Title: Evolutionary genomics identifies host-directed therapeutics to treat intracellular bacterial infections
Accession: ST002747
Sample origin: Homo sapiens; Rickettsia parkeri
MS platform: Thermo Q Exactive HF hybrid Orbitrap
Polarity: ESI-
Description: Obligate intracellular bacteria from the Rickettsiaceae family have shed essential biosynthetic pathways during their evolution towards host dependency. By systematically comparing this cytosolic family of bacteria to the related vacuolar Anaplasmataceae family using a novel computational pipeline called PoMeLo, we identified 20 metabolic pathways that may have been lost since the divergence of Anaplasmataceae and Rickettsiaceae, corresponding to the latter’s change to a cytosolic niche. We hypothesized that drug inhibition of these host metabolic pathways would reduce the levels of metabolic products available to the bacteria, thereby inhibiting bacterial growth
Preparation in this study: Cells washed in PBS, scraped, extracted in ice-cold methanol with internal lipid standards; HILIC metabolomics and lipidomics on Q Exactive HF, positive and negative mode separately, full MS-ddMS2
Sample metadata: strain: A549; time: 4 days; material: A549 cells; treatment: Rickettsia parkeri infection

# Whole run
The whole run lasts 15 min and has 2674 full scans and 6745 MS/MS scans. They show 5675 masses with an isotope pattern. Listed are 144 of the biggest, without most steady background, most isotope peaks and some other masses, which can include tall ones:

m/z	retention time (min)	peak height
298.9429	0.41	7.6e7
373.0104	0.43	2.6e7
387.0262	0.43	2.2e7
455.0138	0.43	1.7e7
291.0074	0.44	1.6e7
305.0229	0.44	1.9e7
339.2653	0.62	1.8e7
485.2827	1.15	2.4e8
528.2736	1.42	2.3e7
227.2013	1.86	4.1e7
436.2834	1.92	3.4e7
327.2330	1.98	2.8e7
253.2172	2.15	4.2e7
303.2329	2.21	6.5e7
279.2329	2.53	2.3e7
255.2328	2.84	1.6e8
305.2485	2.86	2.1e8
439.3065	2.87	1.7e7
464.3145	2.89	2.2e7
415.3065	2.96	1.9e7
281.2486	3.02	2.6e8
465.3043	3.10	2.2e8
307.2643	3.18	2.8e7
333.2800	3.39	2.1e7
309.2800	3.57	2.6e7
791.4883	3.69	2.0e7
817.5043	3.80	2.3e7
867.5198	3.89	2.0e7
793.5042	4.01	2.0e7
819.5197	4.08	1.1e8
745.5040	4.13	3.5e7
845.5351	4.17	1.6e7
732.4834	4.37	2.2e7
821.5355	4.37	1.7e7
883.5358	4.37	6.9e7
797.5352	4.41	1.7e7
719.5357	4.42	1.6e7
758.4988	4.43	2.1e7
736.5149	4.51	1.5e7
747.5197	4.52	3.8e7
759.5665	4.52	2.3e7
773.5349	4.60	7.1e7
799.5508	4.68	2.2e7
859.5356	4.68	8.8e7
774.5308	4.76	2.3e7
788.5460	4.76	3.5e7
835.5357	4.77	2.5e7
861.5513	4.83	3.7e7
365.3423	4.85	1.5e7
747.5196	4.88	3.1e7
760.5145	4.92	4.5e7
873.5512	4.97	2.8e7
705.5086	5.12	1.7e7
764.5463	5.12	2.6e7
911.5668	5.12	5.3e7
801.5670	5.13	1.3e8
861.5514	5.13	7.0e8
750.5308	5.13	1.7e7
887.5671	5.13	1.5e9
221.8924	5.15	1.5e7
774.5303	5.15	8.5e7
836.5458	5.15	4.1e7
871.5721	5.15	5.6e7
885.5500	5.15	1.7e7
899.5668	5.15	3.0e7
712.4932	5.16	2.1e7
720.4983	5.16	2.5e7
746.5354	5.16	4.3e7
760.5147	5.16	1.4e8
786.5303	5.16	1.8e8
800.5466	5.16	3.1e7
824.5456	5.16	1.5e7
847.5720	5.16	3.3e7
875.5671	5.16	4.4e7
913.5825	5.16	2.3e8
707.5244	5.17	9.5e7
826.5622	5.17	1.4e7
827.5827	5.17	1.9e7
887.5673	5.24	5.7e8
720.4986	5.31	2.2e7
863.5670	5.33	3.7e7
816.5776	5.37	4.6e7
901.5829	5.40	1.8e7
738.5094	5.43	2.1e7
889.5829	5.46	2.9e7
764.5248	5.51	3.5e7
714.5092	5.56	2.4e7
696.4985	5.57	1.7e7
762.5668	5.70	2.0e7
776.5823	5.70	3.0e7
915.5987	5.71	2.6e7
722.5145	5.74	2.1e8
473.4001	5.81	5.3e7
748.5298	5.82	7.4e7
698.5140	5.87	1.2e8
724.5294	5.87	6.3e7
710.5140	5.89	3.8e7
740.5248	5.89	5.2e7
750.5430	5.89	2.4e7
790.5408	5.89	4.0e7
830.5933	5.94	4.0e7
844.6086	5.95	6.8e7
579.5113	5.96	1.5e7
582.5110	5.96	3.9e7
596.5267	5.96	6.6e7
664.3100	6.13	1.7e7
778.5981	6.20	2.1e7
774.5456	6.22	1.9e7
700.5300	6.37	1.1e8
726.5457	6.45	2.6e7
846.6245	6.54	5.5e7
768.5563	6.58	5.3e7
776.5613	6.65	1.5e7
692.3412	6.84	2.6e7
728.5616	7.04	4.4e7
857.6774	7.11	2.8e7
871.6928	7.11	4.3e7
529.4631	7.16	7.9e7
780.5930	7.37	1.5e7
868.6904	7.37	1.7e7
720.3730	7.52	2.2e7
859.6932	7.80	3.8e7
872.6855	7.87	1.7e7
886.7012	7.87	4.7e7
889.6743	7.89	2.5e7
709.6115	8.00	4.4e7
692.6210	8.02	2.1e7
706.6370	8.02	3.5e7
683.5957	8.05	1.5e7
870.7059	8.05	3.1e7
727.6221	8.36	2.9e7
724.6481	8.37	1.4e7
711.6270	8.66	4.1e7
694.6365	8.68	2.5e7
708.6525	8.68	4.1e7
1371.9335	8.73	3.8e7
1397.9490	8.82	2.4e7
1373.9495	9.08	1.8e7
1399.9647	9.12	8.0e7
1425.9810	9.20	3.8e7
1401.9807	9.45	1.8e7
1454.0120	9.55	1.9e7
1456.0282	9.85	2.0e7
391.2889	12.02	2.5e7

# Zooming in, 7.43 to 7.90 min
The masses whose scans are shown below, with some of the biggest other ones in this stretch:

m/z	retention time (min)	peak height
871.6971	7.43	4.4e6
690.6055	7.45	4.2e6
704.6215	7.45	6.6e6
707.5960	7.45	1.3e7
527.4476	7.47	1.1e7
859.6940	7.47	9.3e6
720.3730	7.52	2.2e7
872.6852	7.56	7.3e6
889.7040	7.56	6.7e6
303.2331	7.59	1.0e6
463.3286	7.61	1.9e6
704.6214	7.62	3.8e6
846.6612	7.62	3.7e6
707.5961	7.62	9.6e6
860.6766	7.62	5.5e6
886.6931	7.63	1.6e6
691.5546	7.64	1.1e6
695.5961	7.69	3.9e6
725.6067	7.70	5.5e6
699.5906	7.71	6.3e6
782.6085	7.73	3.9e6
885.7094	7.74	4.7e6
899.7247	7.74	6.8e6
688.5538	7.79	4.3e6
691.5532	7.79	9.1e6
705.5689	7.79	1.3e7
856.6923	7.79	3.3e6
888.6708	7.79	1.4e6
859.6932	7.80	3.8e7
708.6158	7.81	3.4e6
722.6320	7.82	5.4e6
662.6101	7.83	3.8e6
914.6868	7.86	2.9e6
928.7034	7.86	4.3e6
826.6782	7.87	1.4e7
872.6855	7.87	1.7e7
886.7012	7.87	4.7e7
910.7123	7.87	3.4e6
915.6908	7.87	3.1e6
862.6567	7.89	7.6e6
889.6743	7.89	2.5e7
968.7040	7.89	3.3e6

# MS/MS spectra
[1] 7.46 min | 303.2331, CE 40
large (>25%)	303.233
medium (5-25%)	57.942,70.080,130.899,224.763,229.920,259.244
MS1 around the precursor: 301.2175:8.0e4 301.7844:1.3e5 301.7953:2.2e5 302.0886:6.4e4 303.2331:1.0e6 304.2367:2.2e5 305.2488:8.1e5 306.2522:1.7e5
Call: Composition C20H31O2-; not identified further. A better scan would help confirm this.

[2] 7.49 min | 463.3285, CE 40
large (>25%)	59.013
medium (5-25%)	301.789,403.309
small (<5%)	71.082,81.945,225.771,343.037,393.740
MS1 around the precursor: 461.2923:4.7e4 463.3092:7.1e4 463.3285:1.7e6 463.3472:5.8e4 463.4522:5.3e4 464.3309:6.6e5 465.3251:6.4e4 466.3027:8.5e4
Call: Tentative composition C24H47O8-. A better scan would help confirm this.

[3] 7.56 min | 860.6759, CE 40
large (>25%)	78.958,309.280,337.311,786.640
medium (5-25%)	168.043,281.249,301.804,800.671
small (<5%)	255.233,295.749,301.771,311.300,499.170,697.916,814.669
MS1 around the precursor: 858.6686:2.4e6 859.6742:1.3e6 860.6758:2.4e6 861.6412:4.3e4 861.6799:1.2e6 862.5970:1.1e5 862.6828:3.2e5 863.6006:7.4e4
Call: Composition C48H95NO9P-; not identified further.
Peak assignments: 168.043 = C4H11NO4P-; 255.233 = C16H31O2-; 281.249 = C18H33O2-; 309.280 = C20H37O2-; 337.311 = C22H41O2-; 814.669 = C47H93NO7P- (CH2O2 lost)

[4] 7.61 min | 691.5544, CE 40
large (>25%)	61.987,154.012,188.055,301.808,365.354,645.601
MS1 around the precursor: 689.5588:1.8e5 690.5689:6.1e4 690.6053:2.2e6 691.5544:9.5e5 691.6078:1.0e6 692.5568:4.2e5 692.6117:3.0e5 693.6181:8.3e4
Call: Reads as inorganic or metal-containing ion. The spectrum may be mixed.

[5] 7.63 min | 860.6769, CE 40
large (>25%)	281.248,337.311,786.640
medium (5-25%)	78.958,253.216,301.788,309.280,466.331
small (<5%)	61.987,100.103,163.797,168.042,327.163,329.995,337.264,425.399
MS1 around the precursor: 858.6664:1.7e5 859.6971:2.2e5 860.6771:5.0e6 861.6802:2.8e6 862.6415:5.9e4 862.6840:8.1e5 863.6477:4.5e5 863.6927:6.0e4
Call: Likely formula C46H92NO7P ([M+CH3COO]-, ion C48H95NO9P-).
Peak assignments: 281.248 = C18H33O2-; 309.280 = C20H37O2-; 337.311 = C22H41O2-

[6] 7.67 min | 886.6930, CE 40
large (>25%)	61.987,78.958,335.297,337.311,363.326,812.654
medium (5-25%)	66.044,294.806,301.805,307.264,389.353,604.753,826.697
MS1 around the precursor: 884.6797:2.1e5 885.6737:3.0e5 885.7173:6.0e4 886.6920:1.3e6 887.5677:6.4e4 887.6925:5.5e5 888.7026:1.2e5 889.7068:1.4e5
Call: Composition C50H97NO9P-; not identified further.
Peak assignments: 307.264 = C20H35O2-; 337.311 = C22H41O2-; 363.326 = C24H43O2-; 812.654 = C47H91NO7P- (C3H6O2 lost)

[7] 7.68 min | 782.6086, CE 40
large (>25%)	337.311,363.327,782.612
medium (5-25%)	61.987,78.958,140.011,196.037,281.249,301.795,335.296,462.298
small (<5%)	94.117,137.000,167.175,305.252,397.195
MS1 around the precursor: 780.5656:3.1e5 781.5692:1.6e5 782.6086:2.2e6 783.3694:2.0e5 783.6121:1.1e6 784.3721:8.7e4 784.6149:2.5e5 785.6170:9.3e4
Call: Composition C45H85NO7P-; not identified further. Likely class: Glycerophospholipids.
Peak assignments: 140.011 = C2H7NO4P-; 196.037 = C5H11NO5P-; 281.249 = C18H33O2-; 335.296 = C22H39O2-; 337.311 = C22H41O2-; 363.327 = C24H43O2-; 462.298 = C23H45NO6P-; 782.612 = C45H85NO7P- precursor

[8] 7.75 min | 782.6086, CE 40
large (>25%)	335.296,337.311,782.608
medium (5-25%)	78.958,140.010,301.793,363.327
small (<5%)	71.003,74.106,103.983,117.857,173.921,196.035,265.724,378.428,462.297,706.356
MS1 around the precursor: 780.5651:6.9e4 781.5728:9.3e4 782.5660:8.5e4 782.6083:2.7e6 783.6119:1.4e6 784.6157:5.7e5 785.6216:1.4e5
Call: Likely formula C45H86NO7P ([M-H]-, ion C45H85NO7P-). Likely class: Glycerophospholipids.
Peak assignments: 335.296 = C22H39O2-; 337.311 = C22H41O2-; 363.327 = C24H43O2-; 462.297 = C23H45NO6P-; 782.608 = C45H85NO7P- precursor

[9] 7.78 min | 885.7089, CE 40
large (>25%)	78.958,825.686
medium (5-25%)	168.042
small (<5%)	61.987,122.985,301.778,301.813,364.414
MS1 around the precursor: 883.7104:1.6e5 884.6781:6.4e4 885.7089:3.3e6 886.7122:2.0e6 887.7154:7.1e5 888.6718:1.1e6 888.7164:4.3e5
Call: sphingomyelin; SM 44:2;O2; C49H97N2O6P; [M+HCOO]-.
Peak assignments: 168.042 = C4H11NO4P-; 825.686 = C48H94N2O6P- (C2H4O2 lost)

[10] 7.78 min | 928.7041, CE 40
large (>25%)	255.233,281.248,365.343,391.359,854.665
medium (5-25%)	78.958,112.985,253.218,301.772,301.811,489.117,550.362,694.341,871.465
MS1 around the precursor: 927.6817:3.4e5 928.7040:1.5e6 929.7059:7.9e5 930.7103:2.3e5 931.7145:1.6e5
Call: Lipid: PC 42:2 (C50H96NO8P, [M+CH3COO]-).
Peak assignments: 78.958 = O3P-; 255.233 = C16H31O2-; 281.248 = C18H33O2-; 391.359 = C26H47O2-; 854.665 = C49H93NO8P- (C3H6O2 lost)

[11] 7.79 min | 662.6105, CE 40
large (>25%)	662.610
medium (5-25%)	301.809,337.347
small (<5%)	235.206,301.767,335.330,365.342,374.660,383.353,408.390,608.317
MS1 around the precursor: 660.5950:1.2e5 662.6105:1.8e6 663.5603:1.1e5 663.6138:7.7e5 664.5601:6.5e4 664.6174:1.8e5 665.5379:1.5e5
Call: Likely the lipid Cer 42:2;O3 (C42H81NO4, [M-H]-). A better scan would help confirm this.
Peak assignments: 235.206 = C16H27O-; 337.347 = C23H45O-; 365.342 = C24H45O2-; 383.353 = C24H47O3-; 662.610 = C42H80NO4- precursor

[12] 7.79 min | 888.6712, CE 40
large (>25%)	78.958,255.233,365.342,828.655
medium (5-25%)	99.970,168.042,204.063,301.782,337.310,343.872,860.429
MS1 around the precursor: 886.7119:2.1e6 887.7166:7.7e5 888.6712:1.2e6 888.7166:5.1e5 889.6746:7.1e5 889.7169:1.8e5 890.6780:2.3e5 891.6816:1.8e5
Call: Composition C49H95NO10P-; not identified further.
Peak assignments: 168.042 = C8H8O4-•; 204.063 = C4H15NO6P-; 255.233 = C16H31O2-; 365.342 = C24H45O2-

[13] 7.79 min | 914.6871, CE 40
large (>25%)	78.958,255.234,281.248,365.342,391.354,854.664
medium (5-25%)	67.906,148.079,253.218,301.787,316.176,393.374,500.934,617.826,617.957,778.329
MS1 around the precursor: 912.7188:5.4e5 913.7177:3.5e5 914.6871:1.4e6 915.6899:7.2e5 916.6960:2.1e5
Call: Comes out with scan 10, and together they fit one molecule, C50H96NO8P, as [M+CH3COO]- there and [M+HCOO]- here. Level 3: PC 42:2 | C50H96NO8P | [M+HCOO]-.
Peak assignments: 78.958 = O3P-; 255.234 = C16H31O2-; 281.248 = C18H33O2-; 316.176 = C15H26NO6-; 365.342 = C24H45O2-; 393.374 = C26H49O2-; 854.664 = C49H93NO8P- (C2H4O2 lost)

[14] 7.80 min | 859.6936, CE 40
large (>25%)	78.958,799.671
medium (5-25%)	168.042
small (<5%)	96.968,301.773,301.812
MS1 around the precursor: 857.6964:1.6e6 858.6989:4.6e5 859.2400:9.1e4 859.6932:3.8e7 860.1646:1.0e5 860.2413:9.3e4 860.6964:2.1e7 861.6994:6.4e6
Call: [M+HCOO]- of SM 42:1;O2, C47H95N2O6P (rule-based lipid annotation).
Peak assignments: 168.042 = C4H11NO4P-; 799.671 = C46H92N2O6P- (C2H4O2 lost)

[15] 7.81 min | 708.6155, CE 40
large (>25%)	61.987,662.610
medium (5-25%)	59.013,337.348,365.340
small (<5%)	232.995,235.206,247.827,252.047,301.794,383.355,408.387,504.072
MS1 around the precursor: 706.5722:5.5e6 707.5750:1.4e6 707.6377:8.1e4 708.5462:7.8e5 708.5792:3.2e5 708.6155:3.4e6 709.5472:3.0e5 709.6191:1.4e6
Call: Elutes with scan 11, and the two masses fit one molecule, C42H81NO4, as [M-H]- there and [M+HCOO]- here. That would make the ion C43H82NO6-.
Peak assignments: 235.206 = C16H27O-; 337.348 = C23H45O-; 662.610 = C42H80NO4- (CH2O2 lost)

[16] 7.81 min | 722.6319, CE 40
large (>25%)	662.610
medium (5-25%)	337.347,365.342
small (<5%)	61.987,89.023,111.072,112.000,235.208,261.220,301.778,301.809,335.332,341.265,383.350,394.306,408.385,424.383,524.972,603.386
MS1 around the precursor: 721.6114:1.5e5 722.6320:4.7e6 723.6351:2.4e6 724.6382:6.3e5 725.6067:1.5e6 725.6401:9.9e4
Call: Appears at about the same time as scan 11, and together they fit one molecule, C42H81NO4, as [M-H]- there and [M+CH3COO]- here. A weak lead: Cer 42:2;O3, C42H81NO4, [M+CH3COO]-. Another ion of the same compound would help confirm this.
Peak assignments: 235.208 = C16H27O-; 337.347 = C23H45O-; 365.342 = C24H45O2-; 662.610 = C42H80NO4- (C2H4O2 lost)

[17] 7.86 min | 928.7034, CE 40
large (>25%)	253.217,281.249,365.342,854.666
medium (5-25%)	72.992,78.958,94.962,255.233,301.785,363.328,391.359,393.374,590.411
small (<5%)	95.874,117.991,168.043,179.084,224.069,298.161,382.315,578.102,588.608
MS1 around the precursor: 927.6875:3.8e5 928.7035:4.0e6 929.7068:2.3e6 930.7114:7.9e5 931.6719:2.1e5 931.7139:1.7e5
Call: PC 42:2, C50H96NO8P, [M+CH3COO]-; phosphatidylcholine by its class-specific fragments.
Peak assignments: 168.043 = C4H11NO4P-; 224.069 = C7H15NO5P-; 253.217 = C16H29O2-; 255.233 = C16H31O2-; 281.249 = C18H33O2-; 363.328 = C24H43O2-; 365.342 = C24H45O2-; 391.359 = C26H47O2-; 393.374 = C26H49O2-; 854.666 = C49H93NO8P- (C3H6O2 lost)

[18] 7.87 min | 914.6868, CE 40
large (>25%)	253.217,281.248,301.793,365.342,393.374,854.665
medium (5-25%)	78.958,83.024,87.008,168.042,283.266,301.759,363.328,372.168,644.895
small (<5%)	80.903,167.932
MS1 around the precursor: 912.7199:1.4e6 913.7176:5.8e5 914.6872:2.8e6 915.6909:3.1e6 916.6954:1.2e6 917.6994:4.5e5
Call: Comes out with scan 10, and together they fit one molecule, C50H96NO8P, as [M+CH3COO]- there and [M+HCOO]- here. phosphatidylcholine; PC 42:2; C50H96NO8P; [M+HCOO]-.
Peak assignments: 168.042 = C4H11NO4P-; 253.217 = C16H29O2-; 281.248 = C18H33O2-; 365.342 = C24H45O2-; 393.374 = C26H49O2-; 854.665 = C49H93NO8P- (C2H4O2 lost)

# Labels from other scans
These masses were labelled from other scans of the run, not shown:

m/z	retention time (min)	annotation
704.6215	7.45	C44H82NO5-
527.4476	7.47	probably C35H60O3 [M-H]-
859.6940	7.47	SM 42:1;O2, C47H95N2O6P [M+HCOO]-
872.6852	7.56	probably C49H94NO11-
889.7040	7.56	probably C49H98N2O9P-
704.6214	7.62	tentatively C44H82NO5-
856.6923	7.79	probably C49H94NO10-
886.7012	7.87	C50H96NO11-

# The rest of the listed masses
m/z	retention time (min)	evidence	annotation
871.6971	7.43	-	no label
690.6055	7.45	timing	probably [M+HCOO]- of the molecule that gives 704.6215 (C42H79NO3)
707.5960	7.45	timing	probably [M+NO3]- of the molecule that gives 704.6215 (C42H79NO3)
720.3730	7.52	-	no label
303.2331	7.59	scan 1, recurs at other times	probably C20H31O2- (perhaps background, or a peak's tail)
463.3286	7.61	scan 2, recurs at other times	tentatively C24H47O8- (perhaps background, or a peak's tail)
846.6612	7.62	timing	probably [M+HCOO]- of the molecule that gives 860.6766 (C46H92NO7P)
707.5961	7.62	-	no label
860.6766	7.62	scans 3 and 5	probably C46H92NO7P [M+CH3COO]-
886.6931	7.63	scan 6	C50H97NO9P-
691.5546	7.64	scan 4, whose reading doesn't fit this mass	no label
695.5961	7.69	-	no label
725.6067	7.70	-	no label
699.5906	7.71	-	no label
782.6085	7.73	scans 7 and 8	probably C45H86NO7P [M-H]-
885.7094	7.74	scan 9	SM 44:2;O2, C49H97N2O6P [M+HCOO]-
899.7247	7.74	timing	probably [M+CH3COO]- of the molecule that gives 885.7094 (SM 44:2;O2)
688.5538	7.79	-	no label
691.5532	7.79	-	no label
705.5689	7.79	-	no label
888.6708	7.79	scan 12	C49H95NO10P-
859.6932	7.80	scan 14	SM 42:1;O2, C47H95N2O6P [M+HCOO]-
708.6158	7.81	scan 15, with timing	probably [M+HCOO]- of the molecule that gives 662.6101 (likely Cer 42:2;O3)
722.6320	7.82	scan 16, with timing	probably [M+CH3COO]- of the molecule that gives 662.6101 (likely Cer 42:2;O3)
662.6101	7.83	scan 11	likely Cer 42:2;O3, C42H81NO4 [M-H]-
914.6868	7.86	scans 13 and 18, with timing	probably [M+HCOO]- of the molecule that gives 928.7034 (PC 42:2)
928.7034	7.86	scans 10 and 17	PC 42:2, C50H96NO8P [M+CH3COO]-
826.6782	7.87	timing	probably [M-H]- of the molecule that gives 886.7012 (C48H93NO9)
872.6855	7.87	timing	probably [M+HCOO]- of the molecule that gives 886.7012 (C48H93NO9)
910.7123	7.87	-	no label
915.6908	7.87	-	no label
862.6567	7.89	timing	probably [M+Cl]- of the molecule that gives 886.7012 (C48H93NO9)
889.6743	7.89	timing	probably [M+NO3]- of the molecule that gives 886.7012 (C48H93NO9)
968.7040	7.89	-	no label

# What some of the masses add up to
- At 7.45 min, 3 masses probably come from one molecule, C42H79NO3: 704.6215 [M+CH3COO]-, 690.6055 [M+HCOO]- and 707.5960 [M+NO3]-.
- At 7.62 min, 2 masses probably come from one molecule, C46H92NO7P: 860.6766 [M+CH3COO]- and 846.6612 [M+HCOO]-.
- At 7.74 min, 2 masses probably come from one molecule, SM 44:2;O2 (C49H97N2O6P): 885.7094 [M+HCOO]- and 899.7247 [M+CH3COO]-.
- At 7.83 min, 3 masses probably come from one molecule, likely Cer 42:2;O3 (C42H81NO4): 662.6101 [M-H]-, 708.6158 [M+HCOO]- and 722.6320 [M+CH3COO]-.
- At 7.86 min, 2 masses probably come from one molecule, PC 42:2 (C50H96NO8P): 928.7034 [M+CH3COO]- and 914.6868 [M+HCOO]-.
- At 7.87 min, 5 masses probably come from one molecule, C48H93NO9: 886.7012 [M+CH3COO]-, 826.6782 [M-H]-, 872.6855 [M+HCOO]-, 862.6567 [M+Cl]- and 889.6743 [M+NO3]-.